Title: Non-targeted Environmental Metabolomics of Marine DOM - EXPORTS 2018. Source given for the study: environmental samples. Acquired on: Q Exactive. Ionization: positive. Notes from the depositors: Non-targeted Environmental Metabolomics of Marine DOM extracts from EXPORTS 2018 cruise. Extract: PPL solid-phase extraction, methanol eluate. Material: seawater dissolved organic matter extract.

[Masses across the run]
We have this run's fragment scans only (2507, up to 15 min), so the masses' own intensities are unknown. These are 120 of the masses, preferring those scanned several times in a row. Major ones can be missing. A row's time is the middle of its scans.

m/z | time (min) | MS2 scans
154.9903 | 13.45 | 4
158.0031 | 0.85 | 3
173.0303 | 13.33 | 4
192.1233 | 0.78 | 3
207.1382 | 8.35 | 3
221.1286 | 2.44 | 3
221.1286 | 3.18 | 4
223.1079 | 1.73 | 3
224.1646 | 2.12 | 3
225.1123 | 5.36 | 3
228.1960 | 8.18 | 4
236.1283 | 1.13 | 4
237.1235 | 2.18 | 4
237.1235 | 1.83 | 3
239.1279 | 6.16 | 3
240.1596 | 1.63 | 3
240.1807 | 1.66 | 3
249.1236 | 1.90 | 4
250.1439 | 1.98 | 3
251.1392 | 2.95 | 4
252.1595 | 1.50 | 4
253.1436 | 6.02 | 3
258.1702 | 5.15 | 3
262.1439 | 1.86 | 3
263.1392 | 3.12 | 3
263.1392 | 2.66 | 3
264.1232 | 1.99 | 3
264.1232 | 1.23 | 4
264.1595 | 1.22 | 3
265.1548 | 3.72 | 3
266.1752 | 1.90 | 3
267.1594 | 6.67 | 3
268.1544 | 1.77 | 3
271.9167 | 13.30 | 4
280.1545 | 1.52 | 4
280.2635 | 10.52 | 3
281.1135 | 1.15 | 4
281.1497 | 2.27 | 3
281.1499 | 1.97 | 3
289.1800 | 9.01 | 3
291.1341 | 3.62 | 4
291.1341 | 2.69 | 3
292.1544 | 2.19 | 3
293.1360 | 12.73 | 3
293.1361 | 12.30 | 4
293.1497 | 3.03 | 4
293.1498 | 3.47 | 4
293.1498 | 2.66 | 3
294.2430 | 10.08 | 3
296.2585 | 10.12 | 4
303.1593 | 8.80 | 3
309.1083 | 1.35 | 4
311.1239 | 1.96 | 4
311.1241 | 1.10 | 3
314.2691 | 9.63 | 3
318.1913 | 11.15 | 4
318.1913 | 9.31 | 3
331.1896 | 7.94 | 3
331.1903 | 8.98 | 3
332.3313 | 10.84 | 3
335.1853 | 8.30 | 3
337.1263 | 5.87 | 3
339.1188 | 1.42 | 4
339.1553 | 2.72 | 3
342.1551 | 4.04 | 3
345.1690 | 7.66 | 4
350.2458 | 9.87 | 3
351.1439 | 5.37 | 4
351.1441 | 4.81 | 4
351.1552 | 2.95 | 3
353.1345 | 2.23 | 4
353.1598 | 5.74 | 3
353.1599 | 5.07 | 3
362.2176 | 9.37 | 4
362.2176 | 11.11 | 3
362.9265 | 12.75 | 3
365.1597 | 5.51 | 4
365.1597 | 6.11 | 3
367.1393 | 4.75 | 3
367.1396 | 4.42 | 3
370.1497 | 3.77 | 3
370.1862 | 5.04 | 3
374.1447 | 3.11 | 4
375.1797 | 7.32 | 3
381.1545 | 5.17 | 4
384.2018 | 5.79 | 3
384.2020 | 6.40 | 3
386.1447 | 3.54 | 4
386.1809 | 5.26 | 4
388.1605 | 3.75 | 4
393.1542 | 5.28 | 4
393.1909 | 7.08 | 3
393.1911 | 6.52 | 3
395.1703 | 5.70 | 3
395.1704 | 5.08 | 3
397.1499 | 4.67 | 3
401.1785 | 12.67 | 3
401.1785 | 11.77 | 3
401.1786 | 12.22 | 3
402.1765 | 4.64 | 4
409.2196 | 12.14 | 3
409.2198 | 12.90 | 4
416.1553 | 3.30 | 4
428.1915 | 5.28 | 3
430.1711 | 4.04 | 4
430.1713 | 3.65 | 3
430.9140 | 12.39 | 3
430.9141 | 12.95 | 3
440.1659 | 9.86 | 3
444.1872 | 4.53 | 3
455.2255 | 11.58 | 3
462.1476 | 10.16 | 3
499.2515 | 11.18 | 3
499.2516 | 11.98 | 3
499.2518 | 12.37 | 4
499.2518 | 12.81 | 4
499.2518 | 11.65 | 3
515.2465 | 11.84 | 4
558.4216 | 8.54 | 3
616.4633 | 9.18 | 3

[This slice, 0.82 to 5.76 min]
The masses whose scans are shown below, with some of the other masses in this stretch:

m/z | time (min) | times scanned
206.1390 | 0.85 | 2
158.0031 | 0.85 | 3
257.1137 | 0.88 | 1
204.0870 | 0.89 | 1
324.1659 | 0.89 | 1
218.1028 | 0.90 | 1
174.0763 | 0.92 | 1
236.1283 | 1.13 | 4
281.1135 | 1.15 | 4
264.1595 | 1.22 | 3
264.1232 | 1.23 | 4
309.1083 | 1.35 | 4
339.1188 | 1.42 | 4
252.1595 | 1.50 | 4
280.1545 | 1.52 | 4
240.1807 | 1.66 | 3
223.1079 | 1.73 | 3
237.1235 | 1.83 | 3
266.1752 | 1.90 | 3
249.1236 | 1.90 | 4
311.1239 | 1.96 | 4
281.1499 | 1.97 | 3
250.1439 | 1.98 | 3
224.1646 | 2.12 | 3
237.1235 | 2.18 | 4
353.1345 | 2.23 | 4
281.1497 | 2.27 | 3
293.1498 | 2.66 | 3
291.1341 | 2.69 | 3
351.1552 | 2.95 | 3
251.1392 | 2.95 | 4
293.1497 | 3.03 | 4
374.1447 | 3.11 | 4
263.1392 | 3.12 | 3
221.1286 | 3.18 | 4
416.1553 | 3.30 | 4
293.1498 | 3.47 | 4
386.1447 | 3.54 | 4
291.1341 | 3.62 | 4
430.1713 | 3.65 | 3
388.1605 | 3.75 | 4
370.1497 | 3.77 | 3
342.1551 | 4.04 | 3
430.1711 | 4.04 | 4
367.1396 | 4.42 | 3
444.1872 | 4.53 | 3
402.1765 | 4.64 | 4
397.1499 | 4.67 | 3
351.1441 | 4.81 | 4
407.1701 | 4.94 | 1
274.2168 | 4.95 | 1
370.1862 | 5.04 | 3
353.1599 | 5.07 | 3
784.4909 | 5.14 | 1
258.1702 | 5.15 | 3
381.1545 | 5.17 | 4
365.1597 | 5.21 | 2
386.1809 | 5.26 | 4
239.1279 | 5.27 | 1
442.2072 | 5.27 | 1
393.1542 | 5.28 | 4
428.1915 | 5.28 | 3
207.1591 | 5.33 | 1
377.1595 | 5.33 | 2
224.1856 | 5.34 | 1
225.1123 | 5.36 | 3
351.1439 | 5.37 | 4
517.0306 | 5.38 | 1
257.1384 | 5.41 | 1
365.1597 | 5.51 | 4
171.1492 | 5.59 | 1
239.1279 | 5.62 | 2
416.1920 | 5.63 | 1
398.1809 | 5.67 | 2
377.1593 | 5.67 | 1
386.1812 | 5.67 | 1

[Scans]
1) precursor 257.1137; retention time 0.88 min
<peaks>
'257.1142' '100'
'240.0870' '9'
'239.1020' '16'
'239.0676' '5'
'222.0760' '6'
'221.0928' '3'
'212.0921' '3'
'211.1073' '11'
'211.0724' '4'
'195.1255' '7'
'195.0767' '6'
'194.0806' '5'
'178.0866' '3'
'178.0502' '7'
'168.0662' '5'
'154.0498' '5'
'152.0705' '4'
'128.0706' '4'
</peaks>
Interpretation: The ion is C11H17N2O5+.
Annotated peaks: m/z 128.0706 C6H10NO2+; m/z 152.0705 C8H10NO2+; m/z 154.0498 C7H8NO3+; m/z 168.0662 C8H10NO3+ (loss of C3H7NO2); m/z 178.0502 C9H8NO3+; m/z 178.0866 C10H12NO2+ (loss of CH5NO3); m/z 194.0806 C10H12NO3+ (loss of CH5NO2); m/z 195.0767 C9H11N2O3+ (loss of C2H6O2); m/z 211.0724 C9H11N2O4+ (loss of C2H6O); m/z 211.1073 C10H15N2O3+ (loss of CH2O2); m/z 212.0921 C10H14NO4+ (loss of CH3NO); m/z 221.0928 C11H13N2O3+ (loss of 2 H2O); m/z 222.0760 C11H12NO4+ (loss of H2O + NH3); m/z 239.1020 C11H15N2O4+ (loss of H2O); m/z 240.0870 C11H14NO5+ (loss of NH3); m/z 257.1142 precursor

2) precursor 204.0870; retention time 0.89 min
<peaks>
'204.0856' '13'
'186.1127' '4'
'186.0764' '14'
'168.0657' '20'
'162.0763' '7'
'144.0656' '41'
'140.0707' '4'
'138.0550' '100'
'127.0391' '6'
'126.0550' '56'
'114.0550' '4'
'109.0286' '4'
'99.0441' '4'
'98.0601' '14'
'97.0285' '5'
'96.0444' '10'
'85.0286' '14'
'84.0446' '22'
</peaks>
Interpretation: The ion is C8H14NO5+.
Annotated peaks: m/z 84.0446 C4H6NO+; m/z 85.0286 C4H5O2+; m/z 96.0444 C5H6NO+; m/z 97.0285 C5H5O2+; m/z 98.0601 C5H8NO+; m/z 99.0441 C5H7O2+; m/z 109.0286 C6H5O2+; m/z 114.0550 C5H8NO2+ (loss of C3H6O3); m/z 126.0550 C6H8NO2+ (loss of C2H6O3); m/z 127.0391 C6H7O3+ (loss of C2H7NO2); m/z 138.0550 C7H8NO2+; m/z 144.0656 C6H10NO3+ (loss of C2H4O2); m/z 162.0763 C6H12NO4+ (loss of C2H2O); m/z 168.0657 C8H10NO3+ (loss of 2 H2O); m/z 186.0764 C8H12NO4+ (loss of H2O); m/z 204.0856 precursor

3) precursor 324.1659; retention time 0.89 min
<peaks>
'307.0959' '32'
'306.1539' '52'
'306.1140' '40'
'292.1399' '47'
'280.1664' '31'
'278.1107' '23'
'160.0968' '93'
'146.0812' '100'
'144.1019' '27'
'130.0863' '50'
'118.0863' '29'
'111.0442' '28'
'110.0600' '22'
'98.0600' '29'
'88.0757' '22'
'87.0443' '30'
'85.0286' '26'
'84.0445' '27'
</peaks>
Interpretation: The ion is C13H26NO8+.
Annotated peaks: m/z 84.0445 C4H6NO+; m/z 85.0286 C4H5O2+; m/z 87.0443 C4H7O2+; m/z 88.0757 C4H10NO+; m/z 98.0600 C5H8NO+; m/z 110.0600 C6H8NO+; m/z 111.0442 C6H7O2+; m/z 118.0863 C5H12NO2+; m/z 130.0863 C6H12NO2+; m/z 144.1019 C7H14NO2+; m/z 146.0812 C6H12NO3+; m/z 160.0968 C7H14NO3+; m/z 292.1399 C12H22NO7+ (loss of CH4O); m/z 306.1539 C13H24NO7+ (loss of H2O)

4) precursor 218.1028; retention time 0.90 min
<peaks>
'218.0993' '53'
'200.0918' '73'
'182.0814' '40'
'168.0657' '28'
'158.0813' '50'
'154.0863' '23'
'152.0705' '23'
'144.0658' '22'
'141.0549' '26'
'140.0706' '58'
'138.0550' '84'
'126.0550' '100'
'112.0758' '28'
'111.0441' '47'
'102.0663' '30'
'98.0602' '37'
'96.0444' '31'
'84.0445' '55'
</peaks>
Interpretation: The ion is C9H16NO5+.
Annotated peaks: m/z 84.0445 C4H6NO+; m/z 96.0444 C5H6NO+; m/z 98.0602 C5H8NO+; m/z 111.0441 C6H7O2+; m/z 112.0758 C6H10NO+; m/z 126.0550 C6H8NO2+ (loss of C3H8O3); m/z 138.0550 C7H8NO2+; m/z 140.0706 C7H10NO2+ (loss of C2H6O3); m/z 141.0549 C7H9O3+ (loss of C2H7NO2); m/z 144.0658 C6H10NO3+ (loss of C3H6O2); m/z 152.0705 C8H10NO2+; m/z 154.0863 C8H12NO2+ (loss of CH2O2 + H2O); m/z 158.0813 C7H12NO3+ (loss of C2H4O2); m/z 168.0657 C8H10NO3+; m/z 182.0814 C9H12NO3+ (loss of 2 H2O); m/z 200.0918 C9H14NO4+ (loss of H2O)

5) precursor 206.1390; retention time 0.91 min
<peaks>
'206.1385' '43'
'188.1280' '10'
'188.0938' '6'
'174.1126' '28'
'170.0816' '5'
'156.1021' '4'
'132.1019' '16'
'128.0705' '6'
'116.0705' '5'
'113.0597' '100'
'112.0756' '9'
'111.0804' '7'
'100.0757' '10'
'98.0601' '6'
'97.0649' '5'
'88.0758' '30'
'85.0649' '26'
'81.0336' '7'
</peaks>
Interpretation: The ion is C9H20NO4+.
Annotated peaks: m/z 81.0336 C5H5O+; m/z 85.0649 C5H9O+; m/z 88.0758 C4H10NO+; m/z 97.0649 C6H9O+; m/z 98.0601 C5H8NO+; m/z 100.0757 C5H10NO+; m/z 111.0804 C7H11O+; m/z 112.0756 C6H10NO+; m/z 113.0597 C6H9O2+; m/z 116.0705 C5H10NO2+ (loss of C4H10O2); m/z 128.0705 C6H10NO2+; m/z 132.1019 C6H14NO2+ (loss of C3H6O2); m/z 156.1021 C8H14NO2+; m/z 174.1126 C8H16NO3+ (loss of CH4O); m/z 188.1280 C9H18NO3+ (loss of H2O); m/z 206.1385 precursor

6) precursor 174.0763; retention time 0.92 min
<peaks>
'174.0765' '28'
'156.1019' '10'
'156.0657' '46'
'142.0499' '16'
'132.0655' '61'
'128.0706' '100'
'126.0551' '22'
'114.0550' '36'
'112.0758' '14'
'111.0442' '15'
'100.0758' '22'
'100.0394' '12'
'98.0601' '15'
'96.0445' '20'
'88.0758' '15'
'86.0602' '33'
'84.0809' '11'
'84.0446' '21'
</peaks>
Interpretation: Ion C7H12NO4+, likely [M+H]+ of C7H11NO4; structure open.
Annotated peaks: m/z 84.0446 C4H6NO+ (loss of C3H6O3); m/z 84.0809 C5H10N+ (loss of C2H2O4); m/z 86.0602 C4H8NO+ (loss of C3H4O3); m/z 88.0758 C4H10NO+ (loss of C3H2O3); m/z 96.0445 C5H6NO+ (loss of C2H6O3); m/z 98.0601 C5H8NO+ (loss of C2H4O3); m/z 100.0394 C4H6NO2+ (loss of C3H6O2); m/z 100.0758 C5H10NO+ (loss of C2H2O3); m/z 111.0442 C6H7O2+ (loss of CH5NO2); m/z 112.0758 C6H10NO+ (loss of CH2O3); m/z 114.0550 C5H8NO2+ (loss of C2H4O2); m/z 126.0551 C6H8NO2+ (loss of CH4O2); m/z 128.0706 C6H10NO2+ (loss of CH2O2); m/z 132.0655 C5H10NO3+ (loss of C2H2O); m/z 142.0499 C6H8NO3+ (loss of CH4O); m/z 156.0657 C7H10NO3+ (loss of H2O); m/z 174.0765 precursor

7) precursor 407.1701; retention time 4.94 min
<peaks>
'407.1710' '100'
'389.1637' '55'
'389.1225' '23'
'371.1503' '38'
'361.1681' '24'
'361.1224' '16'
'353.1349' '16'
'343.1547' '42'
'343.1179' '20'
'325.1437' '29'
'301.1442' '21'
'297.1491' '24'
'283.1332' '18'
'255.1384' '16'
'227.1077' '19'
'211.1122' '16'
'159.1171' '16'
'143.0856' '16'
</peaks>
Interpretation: Ion C21H27O8+, likely [M+H]+ of C21H26O8; structure open.
Annotated peaks: m/z 143.0856 C11H11+; m/z 159.1171 C12H15+; m/z 211.1122 C15H15O+; m/z 227.1077 C15H15O2+; m/z 255.1384 C17H19O2+; m/z 283.1332 C18H19O3+; m/z 297.1491 C19H21O3+; m/z 301.1442 C18H21O4+; m/z 325.1437 C20H21O4+; m/z 343.1179 C19H19O6+; m/z 343.1547 C20H23O5+ (loss of CH2O2 + H2O); m/z 371.1503 C21H23O6+ (loss of 2 H2O); m/z 407.1710 precursor

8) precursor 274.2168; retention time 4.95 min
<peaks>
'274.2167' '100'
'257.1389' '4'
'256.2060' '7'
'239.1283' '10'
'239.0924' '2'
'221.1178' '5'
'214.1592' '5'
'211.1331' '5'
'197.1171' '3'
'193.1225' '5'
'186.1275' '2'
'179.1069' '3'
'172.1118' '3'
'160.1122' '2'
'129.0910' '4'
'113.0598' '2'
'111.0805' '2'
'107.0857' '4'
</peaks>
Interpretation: Best ion formula, uncertain: C18H28NO+. This scan alone may not settle the call.

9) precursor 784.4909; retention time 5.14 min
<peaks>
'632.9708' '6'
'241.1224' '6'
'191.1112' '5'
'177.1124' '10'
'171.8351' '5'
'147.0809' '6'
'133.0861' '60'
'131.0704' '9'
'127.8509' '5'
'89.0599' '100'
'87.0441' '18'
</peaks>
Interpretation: [M+NH4]+ of C34H70O18, probably HO-PEG17-OH, OCCOCCOCCOCCOCCOCCOCCOCCOCCOCCOCCOCCOCCOCCOCCOCCOCCO. Class: Organooxygen compounds.
Chance of each structure for C34H70O18 [M+NH4]+: 0.86 HO-PEG17-OH, OCCOCCOCCOCCOCCOCCOCCOCCOCCOCCOCCOCCOCCOCCOCCOCCOCCO; 0.14 other
Annotated peaks: m/z 87.0441 C4H7O2+; m/z 89.0599 C4H9O2+ (piece *CCOCCO); m/z 131.0704 C6H11O3+; m/z 133.0861 C6H13O3+ (piece *CCOCCOCCO); m/z 147.0809 C10H11O+; m/z 177.1124 C8H17O4+ (piece *CCOCCOCCOCCO); m/z 241.1224 C16H17O2+

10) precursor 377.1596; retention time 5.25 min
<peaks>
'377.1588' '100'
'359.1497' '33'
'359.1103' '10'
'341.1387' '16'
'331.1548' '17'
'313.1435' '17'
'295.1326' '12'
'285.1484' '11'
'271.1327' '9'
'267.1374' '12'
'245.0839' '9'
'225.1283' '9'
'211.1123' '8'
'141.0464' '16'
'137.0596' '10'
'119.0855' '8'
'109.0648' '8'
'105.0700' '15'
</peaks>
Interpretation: The ion is C20H25O7+.
Annotated peaks: m/z 105.0700 C8H9+; m/z 109.0648 C7H9O+; m/z 119.0855 C9H11+; m/z 137.0596 C8H9O2+; m/z 211.1123 C15H15O+; m/z 225.1283 C16H17O+; m/z 267.1374 C18H19O2+; m/z 271.1327 C17H19O3+; m/z 285.1484 C18H21O3+ (loss of C2H4O4); m/z 295.1326 C19H19O3+; m/z 313.1435 C19H21O4+ (loss of CH2O2 + H2O); m/z 331.1548 C19H23O5+ (loss of CH2O2); m/z 341.1387 C20H21O5+ (loss of 2 H2O); m/z 359.1497 C20H23O6+ (loss of H2O); m/z 377.1588 precursor

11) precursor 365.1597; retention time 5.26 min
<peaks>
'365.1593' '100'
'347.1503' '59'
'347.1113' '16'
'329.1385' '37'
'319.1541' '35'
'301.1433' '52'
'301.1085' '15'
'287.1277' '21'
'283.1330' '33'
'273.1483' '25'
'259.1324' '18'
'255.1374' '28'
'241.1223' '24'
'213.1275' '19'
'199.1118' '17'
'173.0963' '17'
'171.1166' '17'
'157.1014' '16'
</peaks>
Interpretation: The ion is C19H25O7+.
Annotated peaks: m/z 157.1014 C12H13+; m/z 171.1166 C13H15+; m/z 173.0963 C12H13O+; m/z 199.1118 C14H15O+; m/z 213.1275 C15H17O+; m/z 241.1223 C16H17O2+; m/z 255.1374 C17H19O2+; m/z 259.1324 C16H19O3+; m/z 273.1483 C17H21O3+ (loss of C2H4O4); m/z 283.1330 C18H19O3+; m/z 287.1277 C17H19O4+ (loss of C2H6O3); m/z 301.1433 C18H21O4+ (loss of CH2O2 + H2O); m/z 319.1541 C18H23O5+ (loss of CH2O2); m/z 329.1385 C19H21O5+ (loss of 2 H2O); m/z 347.1503 C19H23O6+ (loss of H2O); m/z 365.1593 precursor

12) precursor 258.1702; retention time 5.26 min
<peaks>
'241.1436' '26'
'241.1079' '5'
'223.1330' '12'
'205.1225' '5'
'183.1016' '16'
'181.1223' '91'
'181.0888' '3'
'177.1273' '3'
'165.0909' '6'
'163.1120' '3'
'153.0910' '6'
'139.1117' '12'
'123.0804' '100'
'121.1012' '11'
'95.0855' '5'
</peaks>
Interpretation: The ion is C13H24NO4+.
Annotated peaks: m/z 95.0855 C7H11+; m/z 121.1012 C9H13+; m/z 139.1117 C9H15O+; m/z 153.0910 C9H13O2+; m/z 165.0909 C10H13O2+; m/z 181.1223 C11H17O2+ (loss of C2H7NO2); m/z 183.1016 C10H15O3+ (loss of C3H9NO); m/z 205.1225 C13H17O2+ (loss of 2 H2O + NH3); m/z 223.1330 C13H19O3+ (loss of H2O + NH3); m/z 241.1436 C13H21O4+ (loss of NH3)

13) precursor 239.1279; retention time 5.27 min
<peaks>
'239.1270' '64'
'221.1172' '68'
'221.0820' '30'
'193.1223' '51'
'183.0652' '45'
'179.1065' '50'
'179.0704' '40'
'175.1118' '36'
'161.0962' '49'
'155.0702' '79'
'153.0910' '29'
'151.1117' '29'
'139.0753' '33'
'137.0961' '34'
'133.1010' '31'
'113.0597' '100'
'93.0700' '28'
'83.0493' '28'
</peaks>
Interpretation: The ion is C13H19O4+.
Annotated peaks: m/z 83.0493 C5H7O+; m/z 93.0700 C7H9+; m/z 113.0597 C6H9O2+; m/z 133.1010 C10H13+; m/z 137.0961 C9H13O+; m/z 139.0753 C8H11O2+; m/z 151.1117 C10H15O+ (loss of C3H4O3); m/z 153.0910 C9H13O2+ (loss of C4H6O2); m/z 155.0702 C8H11O3+ (loss of C5H8O); m/z 161.0962 C11H13O+ (loss of C2H6O3); m/z 175.1118 C12H15O+ (loss of CH2O2 + H2O); m/z 179.0704 C10H11O3+ (loss of C3H8O); m/z 179.1065 C11H15O2+ (loss of C2H4O2); m/z 183.0652 C9H11O4+ (loss of C4H8); m/z 193.1223 C12H17O2+ (loss of CH2O2); m/z 221.1172 C13H17O3+ (loss of H2O); m/z 239.1270 precursor

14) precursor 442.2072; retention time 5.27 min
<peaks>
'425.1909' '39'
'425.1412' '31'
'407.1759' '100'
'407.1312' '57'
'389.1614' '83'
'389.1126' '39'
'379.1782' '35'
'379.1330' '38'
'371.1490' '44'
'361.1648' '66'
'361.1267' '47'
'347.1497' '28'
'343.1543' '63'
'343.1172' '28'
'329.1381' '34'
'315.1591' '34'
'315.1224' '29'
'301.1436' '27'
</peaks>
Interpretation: Ion C21H32NO9+, likely [M+NH4]+ of C21H28O9; structure open.
Annotated peaks: m/z 301.1436 C18H21O4+; m/z 315.1224 C18H19O5+; m/z 315.1591 C19H23O4+; m/z 329.1381 C19H21O5+; m/z 343.1172 C19H19O6+; m/z 343.1543 C20H23O5+; m/z 347.1497 C19H23O6+; m/z 361.1648 C20H25O6+; m/z 371.1490 C21H23O6+

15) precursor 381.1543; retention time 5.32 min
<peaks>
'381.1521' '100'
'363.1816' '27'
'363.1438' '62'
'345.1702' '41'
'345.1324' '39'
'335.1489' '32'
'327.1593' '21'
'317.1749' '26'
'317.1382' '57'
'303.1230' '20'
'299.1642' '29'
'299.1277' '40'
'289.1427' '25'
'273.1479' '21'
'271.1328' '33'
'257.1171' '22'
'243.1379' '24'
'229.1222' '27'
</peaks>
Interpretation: Neutral losses: H2O to 363.1438, 2 H2O to 345.1324, CH2O2 to 335.1489, CH2O2 + H2O to 317.1382.

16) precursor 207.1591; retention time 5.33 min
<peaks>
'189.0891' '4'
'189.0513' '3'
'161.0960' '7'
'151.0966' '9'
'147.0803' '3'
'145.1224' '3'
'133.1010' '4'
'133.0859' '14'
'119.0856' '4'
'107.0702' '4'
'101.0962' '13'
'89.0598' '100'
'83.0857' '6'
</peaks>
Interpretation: [M+H]+ of C10H22O4; best candidate, uncertain: Triethylene glycol monobutyl ether, CCCCOCCOCCOCCO. Class: Organooxygen compounds.
Chance of each structure for C10H22O4 [M+H]+: 0.63 Triethylene glycol monobutyl ether, CCCCOCCOCCOCCO; 0.37 other
Annotated peaks: m/z 83.0857 C6H11+; m/z 89.0598 C4H9O2+; m/z 101.0962 C6H13O+; m/z 107.0702 C4H11O3+; m/z 133.0859 C6H13O3+ (loss of C4H10O); m/z 151.0966 C6H15O4+ (loss of C4H8)

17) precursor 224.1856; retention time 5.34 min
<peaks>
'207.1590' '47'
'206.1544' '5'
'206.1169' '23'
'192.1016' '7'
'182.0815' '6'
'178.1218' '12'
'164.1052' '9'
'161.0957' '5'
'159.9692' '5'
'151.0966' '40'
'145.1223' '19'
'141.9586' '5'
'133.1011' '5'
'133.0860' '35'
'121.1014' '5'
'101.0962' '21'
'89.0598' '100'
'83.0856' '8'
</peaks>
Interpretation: Comes out with scan 16, and the two masses fit one molecule, C10H22O4, as [M+H]+ there and [M+NH4]+ here. Triethylene glycol monobutyl ether, CCCCOCCOCCOCCO; C10H22O4, [M+NH4]+. No standard was run. Class: Organooxygen compounds.
Chance of each structure for C10H22O4 [M+NH4]+: 0.91 Triethylene glycol monobutyl ether, CCCCOCCOCCOCCO; 0.09 other
Annotated peaks: m/z 83.0856 C6H11+; m/z 89.0598 C4H9O2+ (piece *CCOCCO); m/z 101.0962 C6H13O+ (piece *CCOCCCC); m/z 121.1014 C9H13+; m/z 145.1223 C8H17O2+ (piece *CCOCCOCCCC); m/z 151.0966 C6H15O4+ (piece *OCCOCCOCCO); m/z 207.1590 C10H23O4+ (loss of NH3)

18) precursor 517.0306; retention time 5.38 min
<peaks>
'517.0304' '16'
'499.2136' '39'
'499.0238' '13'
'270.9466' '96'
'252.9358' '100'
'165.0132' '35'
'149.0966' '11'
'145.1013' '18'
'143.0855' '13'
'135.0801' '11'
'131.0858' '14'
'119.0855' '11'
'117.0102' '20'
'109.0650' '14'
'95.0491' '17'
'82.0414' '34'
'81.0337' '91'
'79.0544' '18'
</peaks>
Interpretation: Low-mass fragments fit 149.0966 C10H13O+, 145.1013 C11H13+, 143.0855 C11H11+, 131.0858 C10H11+, 119.0855 C9H11+, 109.0650 C7H9O+, 95.0491 C6H7O+, 81.0337 C5H5O+, 79.0544 C6H7+.

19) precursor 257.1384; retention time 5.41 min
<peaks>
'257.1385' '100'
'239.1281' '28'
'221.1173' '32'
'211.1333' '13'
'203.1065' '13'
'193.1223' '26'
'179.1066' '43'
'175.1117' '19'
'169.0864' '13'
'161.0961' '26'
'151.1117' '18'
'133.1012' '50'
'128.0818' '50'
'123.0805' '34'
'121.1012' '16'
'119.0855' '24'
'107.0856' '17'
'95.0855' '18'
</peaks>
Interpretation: Ion C13H21O5+, likely [M+H]+ of C13H20O5; structure open.
Annotated peaks: m/z 95.0855 C7H11+; m/z 107.0856 C8H11+; m/z 119.0855 C9H11+; m/z 121.1012 C9H13+; m/z 133.1012 C10H13+; m/z 151.1117 C10H15O+; m/z 161.0961 C11H13O+; m/z 169.0864 C9H13O3+ (loss of C4H8O2); m/z 175.1117 C12H15O+; m/z 179.1066 C11H15O2+ (loss of C2H6O3); m/z 193.1223 C12H17O2+ (loss of CH2O2 + H2O); m/z 203.1065 C13H15O2+ (loss of 3 H2O); m/z 211.1333 C12H19O3+ (loss of CH2O2); m/z 221.1173 C13H17O3+ (loss of 2 H2O); m/z 239.1281 C13H19O4+ (loss of H2O); m/z 257.1385 precursor

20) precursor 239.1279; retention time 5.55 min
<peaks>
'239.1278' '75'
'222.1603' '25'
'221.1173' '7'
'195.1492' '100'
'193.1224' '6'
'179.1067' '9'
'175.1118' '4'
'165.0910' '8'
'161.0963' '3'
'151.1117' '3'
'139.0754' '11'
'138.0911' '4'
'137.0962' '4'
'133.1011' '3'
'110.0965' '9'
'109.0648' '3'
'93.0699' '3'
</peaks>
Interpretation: The ion is C13H19O4+. Some main peaks are unassigned, so the spectrum may be mixed.

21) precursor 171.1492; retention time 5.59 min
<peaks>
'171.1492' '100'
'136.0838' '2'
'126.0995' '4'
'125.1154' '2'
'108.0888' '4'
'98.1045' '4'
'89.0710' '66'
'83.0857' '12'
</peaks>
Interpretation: Ion C9H19N2O+, likely [M+H]+ of C9H18N2O; structure open.
Chance of each structure for C9H18N2O [M+H]+: 0.08 2-amino-N-cyclohexylpropanamide, CC(N)C(=O)NC1CCCCC1; 0.04 2-(methylamino)-N-(1-methylcyclopentyl)acetamide, CNCC(=O)NC1(C)CCCC1; 0.04 1-Cyclohexyl-3-ethylurea, CCNC(=O)NC1CCCCC1; 0.84 other
Annotated peaks: m/z 83.0857 C6H11+ (loss of C3H8N2O); m/z 89.0710 C3H9N2O+ (loss of C6H10); m/z 171.1492 precursor

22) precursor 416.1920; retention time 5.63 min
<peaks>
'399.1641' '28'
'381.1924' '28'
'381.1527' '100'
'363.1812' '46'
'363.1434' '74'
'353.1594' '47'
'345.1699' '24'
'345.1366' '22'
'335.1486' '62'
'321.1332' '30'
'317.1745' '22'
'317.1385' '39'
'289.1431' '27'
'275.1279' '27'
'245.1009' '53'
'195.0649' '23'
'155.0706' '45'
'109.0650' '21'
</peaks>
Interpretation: Ion C19H30NO9+, likely [M+NH4]+ of C19H26O9; structure open.
Annotated peaks: m/z 109.0650 C7H9O+; m/z 155.0706 C8H11O3+; m/z 195.0649 C10H11O4+; m/z 275.1279 C16H19O4+; m/z 289.1431 C17H21O4+; m/z 317.1385 C18H21O5+; m/z 321.1332 C17H21O6+; m/z 335.1486 C18H23O6+; m/z 353.1594 C18H25O7+ (loss of CH5NO2); m/z 363.1434 C19H23O7+ (loss of 2 H2O + NH3); m/z 399.1641 C19H27O9+ (loss of NH3)

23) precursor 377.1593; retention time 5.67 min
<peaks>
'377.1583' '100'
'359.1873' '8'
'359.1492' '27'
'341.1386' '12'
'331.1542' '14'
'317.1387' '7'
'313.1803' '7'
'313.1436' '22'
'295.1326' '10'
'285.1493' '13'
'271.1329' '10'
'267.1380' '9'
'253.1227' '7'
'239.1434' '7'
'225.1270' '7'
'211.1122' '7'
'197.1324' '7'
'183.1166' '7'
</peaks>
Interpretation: The ion is C20H25O7+.
Annotated peaks: m/z 183.1166 C14H15+; m/z 197.1324 C15H17+; m/z 211.1122 C15H15O+; m/z 225.1270 C16H17O+; m/z 239.1434 C17H19O+; m/z 253.1227 C17H17O2+; m/z 267.1380 C18H19O2+; m/z 271.1329 C17H19O3+; m/z 285.1493 C18H21O3+ (loss of C2H4O4); m/z 295.1326 C19H19O3+; m/z 313.1436 C19H21O4+ (loss of CH2O2 + H2O); m/z 317.1387 C18H21O5+ (loss of C2H4O2); m/z 331.1542 C19H23O5+ (loss of CH2O2); m/z 341.1386 C20H21O5+ (loss of 2 H2O); m/z 359.1492 C20H23O6+ (loss of H2O); m/z 377.1583 precursor

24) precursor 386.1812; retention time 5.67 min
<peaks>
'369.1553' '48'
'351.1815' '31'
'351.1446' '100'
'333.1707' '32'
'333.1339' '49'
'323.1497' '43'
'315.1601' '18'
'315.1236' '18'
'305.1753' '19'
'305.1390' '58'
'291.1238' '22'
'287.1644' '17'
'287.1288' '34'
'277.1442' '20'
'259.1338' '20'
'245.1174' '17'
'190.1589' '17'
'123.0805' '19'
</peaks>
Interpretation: Ion C18H28NO8+, likely [M+NH4]+ of C18H24O8; structure open.
Annotated peaks: m/z 190.1589 C13H20N+; m/z 245.1174 C15H17O3+; m/z 259.1338 C16H19O3+; m/z 277.1442 C16H21O4+; m/z 287.1288 C17H19O4+; m/z 291.1238 C16H19O5+; m/z 305.1390 C17H21O5+; m/z 315.1236 C18H19O5+; m/z 323.1497 C17H23O6+ (loss of CH5NO2); m/z 333.1339 C18H21O6+ (loss of 2 H2O + NH3); m/z 351.1446 C18H23O7+ (loss of H2O + NH3); m/z 369.1553 C18H25O8+ (loss of NH3)

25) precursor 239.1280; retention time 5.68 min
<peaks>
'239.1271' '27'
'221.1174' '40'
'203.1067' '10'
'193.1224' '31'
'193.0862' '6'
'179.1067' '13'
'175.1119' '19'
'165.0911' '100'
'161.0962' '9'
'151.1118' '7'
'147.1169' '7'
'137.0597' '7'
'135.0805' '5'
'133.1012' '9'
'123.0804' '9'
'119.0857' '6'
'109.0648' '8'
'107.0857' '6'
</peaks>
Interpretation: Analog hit: artemisinin | CC1CCC2C(C)C(=O)OC3OC4(C)CCC1C32OO4 | [M+H-H2O]+ | delta -26.0157 | -C2H2. Ion formula C13H19O4+. The formula is firmer than the structure.
Annotated peaks: m/z 107.0857 C8H11+; m/z 109.0648 C7H9O+; m/z 119.0857 C9H11+; m/z 133.1012 C10H13+; m/z 135.0805 C9H11O+; m/z 147.1169 C11H15+ (loss of C2H4O4); m/z 151.1118 C10H15O+ (loss of C3H4O3); m/z 161.0962 C11H13O+ (loss of C2H6O3); m/z 165.0911 C10H13O2+ (loss of C3H6O2); m/z 175.1119 C12H15O+ (loss of CH2O2 + H2O); m/z 179.1067 C11H15O2+ (loss of C2H4O2); m/z 193.1224 C12H17O2+ (loss of CH2O2); m/z 203.1067 C13H15O2+ (loss of 2 H2O); m/z 221.1174 C13H17O3+ (loss of H2O); m/z 239.1271 precursor

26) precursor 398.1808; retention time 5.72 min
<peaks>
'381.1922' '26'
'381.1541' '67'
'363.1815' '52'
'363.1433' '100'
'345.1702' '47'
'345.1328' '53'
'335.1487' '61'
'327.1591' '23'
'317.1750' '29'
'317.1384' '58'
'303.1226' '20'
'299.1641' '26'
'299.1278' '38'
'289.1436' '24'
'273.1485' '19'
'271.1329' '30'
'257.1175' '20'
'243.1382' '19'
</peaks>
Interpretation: Ion C19H28NO8+, likely [M+NH4]+ of C19H24O8; structure open.
Annotated peaks: m/z 243.1382 C16H19O2+; m/z 257.1175 C16H17O3+; m/z 271.1329 C17H19O3+; m/z 273.1485 C17H21O3+; m/z 289.1436 C17H21O4+; m/z 299.1278 C18H19O4+; m/z 303.1226 C17H19O5+; m/z 317.1384 C18H21O5+; m/z 335.1487 C18H23O6+ (loss of CH5NO2); m/z 345.1328 C19H21O6+ (loss of 2 H2O + NH3); m/z 363.1433 C19H23O7+ (loss of H2O + NH3); m/z 381.1541 C19H25O8+ (loss of NH3)

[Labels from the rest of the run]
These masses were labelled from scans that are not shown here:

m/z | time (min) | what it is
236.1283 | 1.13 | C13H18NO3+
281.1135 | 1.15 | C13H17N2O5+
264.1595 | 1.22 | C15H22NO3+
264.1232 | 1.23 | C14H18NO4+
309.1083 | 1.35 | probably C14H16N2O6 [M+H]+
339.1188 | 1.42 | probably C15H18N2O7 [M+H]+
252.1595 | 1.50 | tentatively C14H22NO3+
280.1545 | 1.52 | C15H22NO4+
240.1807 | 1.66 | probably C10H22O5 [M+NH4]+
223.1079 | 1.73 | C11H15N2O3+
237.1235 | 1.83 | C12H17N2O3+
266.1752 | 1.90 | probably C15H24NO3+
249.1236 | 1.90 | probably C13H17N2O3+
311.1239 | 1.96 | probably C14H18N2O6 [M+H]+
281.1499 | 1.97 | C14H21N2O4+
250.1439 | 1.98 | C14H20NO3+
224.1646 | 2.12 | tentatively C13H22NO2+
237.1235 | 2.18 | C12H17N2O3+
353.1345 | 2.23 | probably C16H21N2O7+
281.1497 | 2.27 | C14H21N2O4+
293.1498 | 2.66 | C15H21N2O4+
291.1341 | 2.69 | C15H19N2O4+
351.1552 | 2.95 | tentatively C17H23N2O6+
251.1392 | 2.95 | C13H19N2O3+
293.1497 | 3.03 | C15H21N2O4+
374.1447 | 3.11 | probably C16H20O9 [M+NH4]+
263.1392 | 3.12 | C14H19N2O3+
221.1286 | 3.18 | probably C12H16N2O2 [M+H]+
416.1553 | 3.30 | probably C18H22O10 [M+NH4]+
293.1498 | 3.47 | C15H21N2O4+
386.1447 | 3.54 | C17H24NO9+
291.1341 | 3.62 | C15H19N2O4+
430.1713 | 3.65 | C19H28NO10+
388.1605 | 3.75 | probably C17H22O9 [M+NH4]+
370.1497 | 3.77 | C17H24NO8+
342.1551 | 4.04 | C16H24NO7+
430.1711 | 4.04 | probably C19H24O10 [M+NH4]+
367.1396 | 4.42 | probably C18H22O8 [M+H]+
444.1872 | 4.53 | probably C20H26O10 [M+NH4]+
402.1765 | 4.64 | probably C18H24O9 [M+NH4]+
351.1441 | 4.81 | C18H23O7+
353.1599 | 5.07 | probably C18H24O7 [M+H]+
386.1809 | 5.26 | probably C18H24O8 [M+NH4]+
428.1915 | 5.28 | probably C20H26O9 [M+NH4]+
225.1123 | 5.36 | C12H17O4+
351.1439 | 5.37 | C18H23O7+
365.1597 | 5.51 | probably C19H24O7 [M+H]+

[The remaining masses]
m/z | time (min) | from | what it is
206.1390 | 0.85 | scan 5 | C9H20NO4+
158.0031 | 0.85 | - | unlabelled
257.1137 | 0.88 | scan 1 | C11H17N2O5+
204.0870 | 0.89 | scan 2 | C8H14NO5+
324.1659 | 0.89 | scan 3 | C13H26NO8+
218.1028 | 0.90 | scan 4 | C9H16NO5+
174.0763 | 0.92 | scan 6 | probably C7H11NO4 [M+H]+
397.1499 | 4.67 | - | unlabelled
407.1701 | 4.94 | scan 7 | probably C21H26O8 [M+H]+
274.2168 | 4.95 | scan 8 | tentatively C18H28NO+
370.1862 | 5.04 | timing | probably [M+NH4]+ of the molecule that gives 353.1599 (C18H24O7)
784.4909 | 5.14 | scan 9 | likely HO-PEG17-OH, C34H70O18 [M+NH4]+, usually a lab contaminant
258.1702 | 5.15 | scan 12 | C13H24NO4+
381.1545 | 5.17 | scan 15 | unlabelled
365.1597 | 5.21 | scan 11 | C19H25O7+
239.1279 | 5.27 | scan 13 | C13H19O4+
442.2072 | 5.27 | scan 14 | probably C21H28O9 [M+NH4]+
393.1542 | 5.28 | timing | probably [M+H-H2O]+ of the molecule that gives 428.1915 (C20H26O9)
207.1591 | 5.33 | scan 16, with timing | probably [M+H]+ of the molecule that gives 224.1856 (Triethylene glycol monobutyl ether), usually a lab contaminant
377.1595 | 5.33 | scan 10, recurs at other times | C20H25O7+ (perhaps background, or a peak's tail)
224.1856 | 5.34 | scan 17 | Triethylene glycol monobutyl ether, C10H22O4 [M+NH4]+, usually a lab contaminant
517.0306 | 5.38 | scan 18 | unlabelled
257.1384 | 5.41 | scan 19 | probably C13H20O5 [M+H]+
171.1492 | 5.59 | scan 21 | probably C9H18N2O [M+H]+
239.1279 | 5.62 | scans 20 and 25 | probably C13H19O4+ (the spectrum may be mixed)
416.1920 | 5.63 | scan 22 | probably C19H26O9 [M+NH4]+
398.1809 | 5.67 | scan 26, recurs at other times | probably C19H24O8 [M+NH4]+ (perhaps background, or a peak's tail)
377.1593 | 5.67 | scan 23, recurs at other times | C20H25O7+ (perhaps background, or a peak's tail)
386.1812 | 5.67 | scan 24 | probably C18H24O8 [M+NH4]+

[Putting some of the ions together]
- At 5.07 min, 2 masses probably come from one molecule, C18H24O7: 353.1599 [M+H]+ and 370.1862 [M+NH4]+.
- At 5.28 min, 2 masses probably come from one molecule, C20H26O9: 428.1915 [M+NH4]+ and 393.1542 [M+H-H2O]+.
- At 5.34 min, 2 masses probably come from one molecule, Triethylene glycol monobutyl ether (C10H22O4), usually a lab contaminant: 224.1856 [M+NH4]+ and 207.1591 [M+H]+.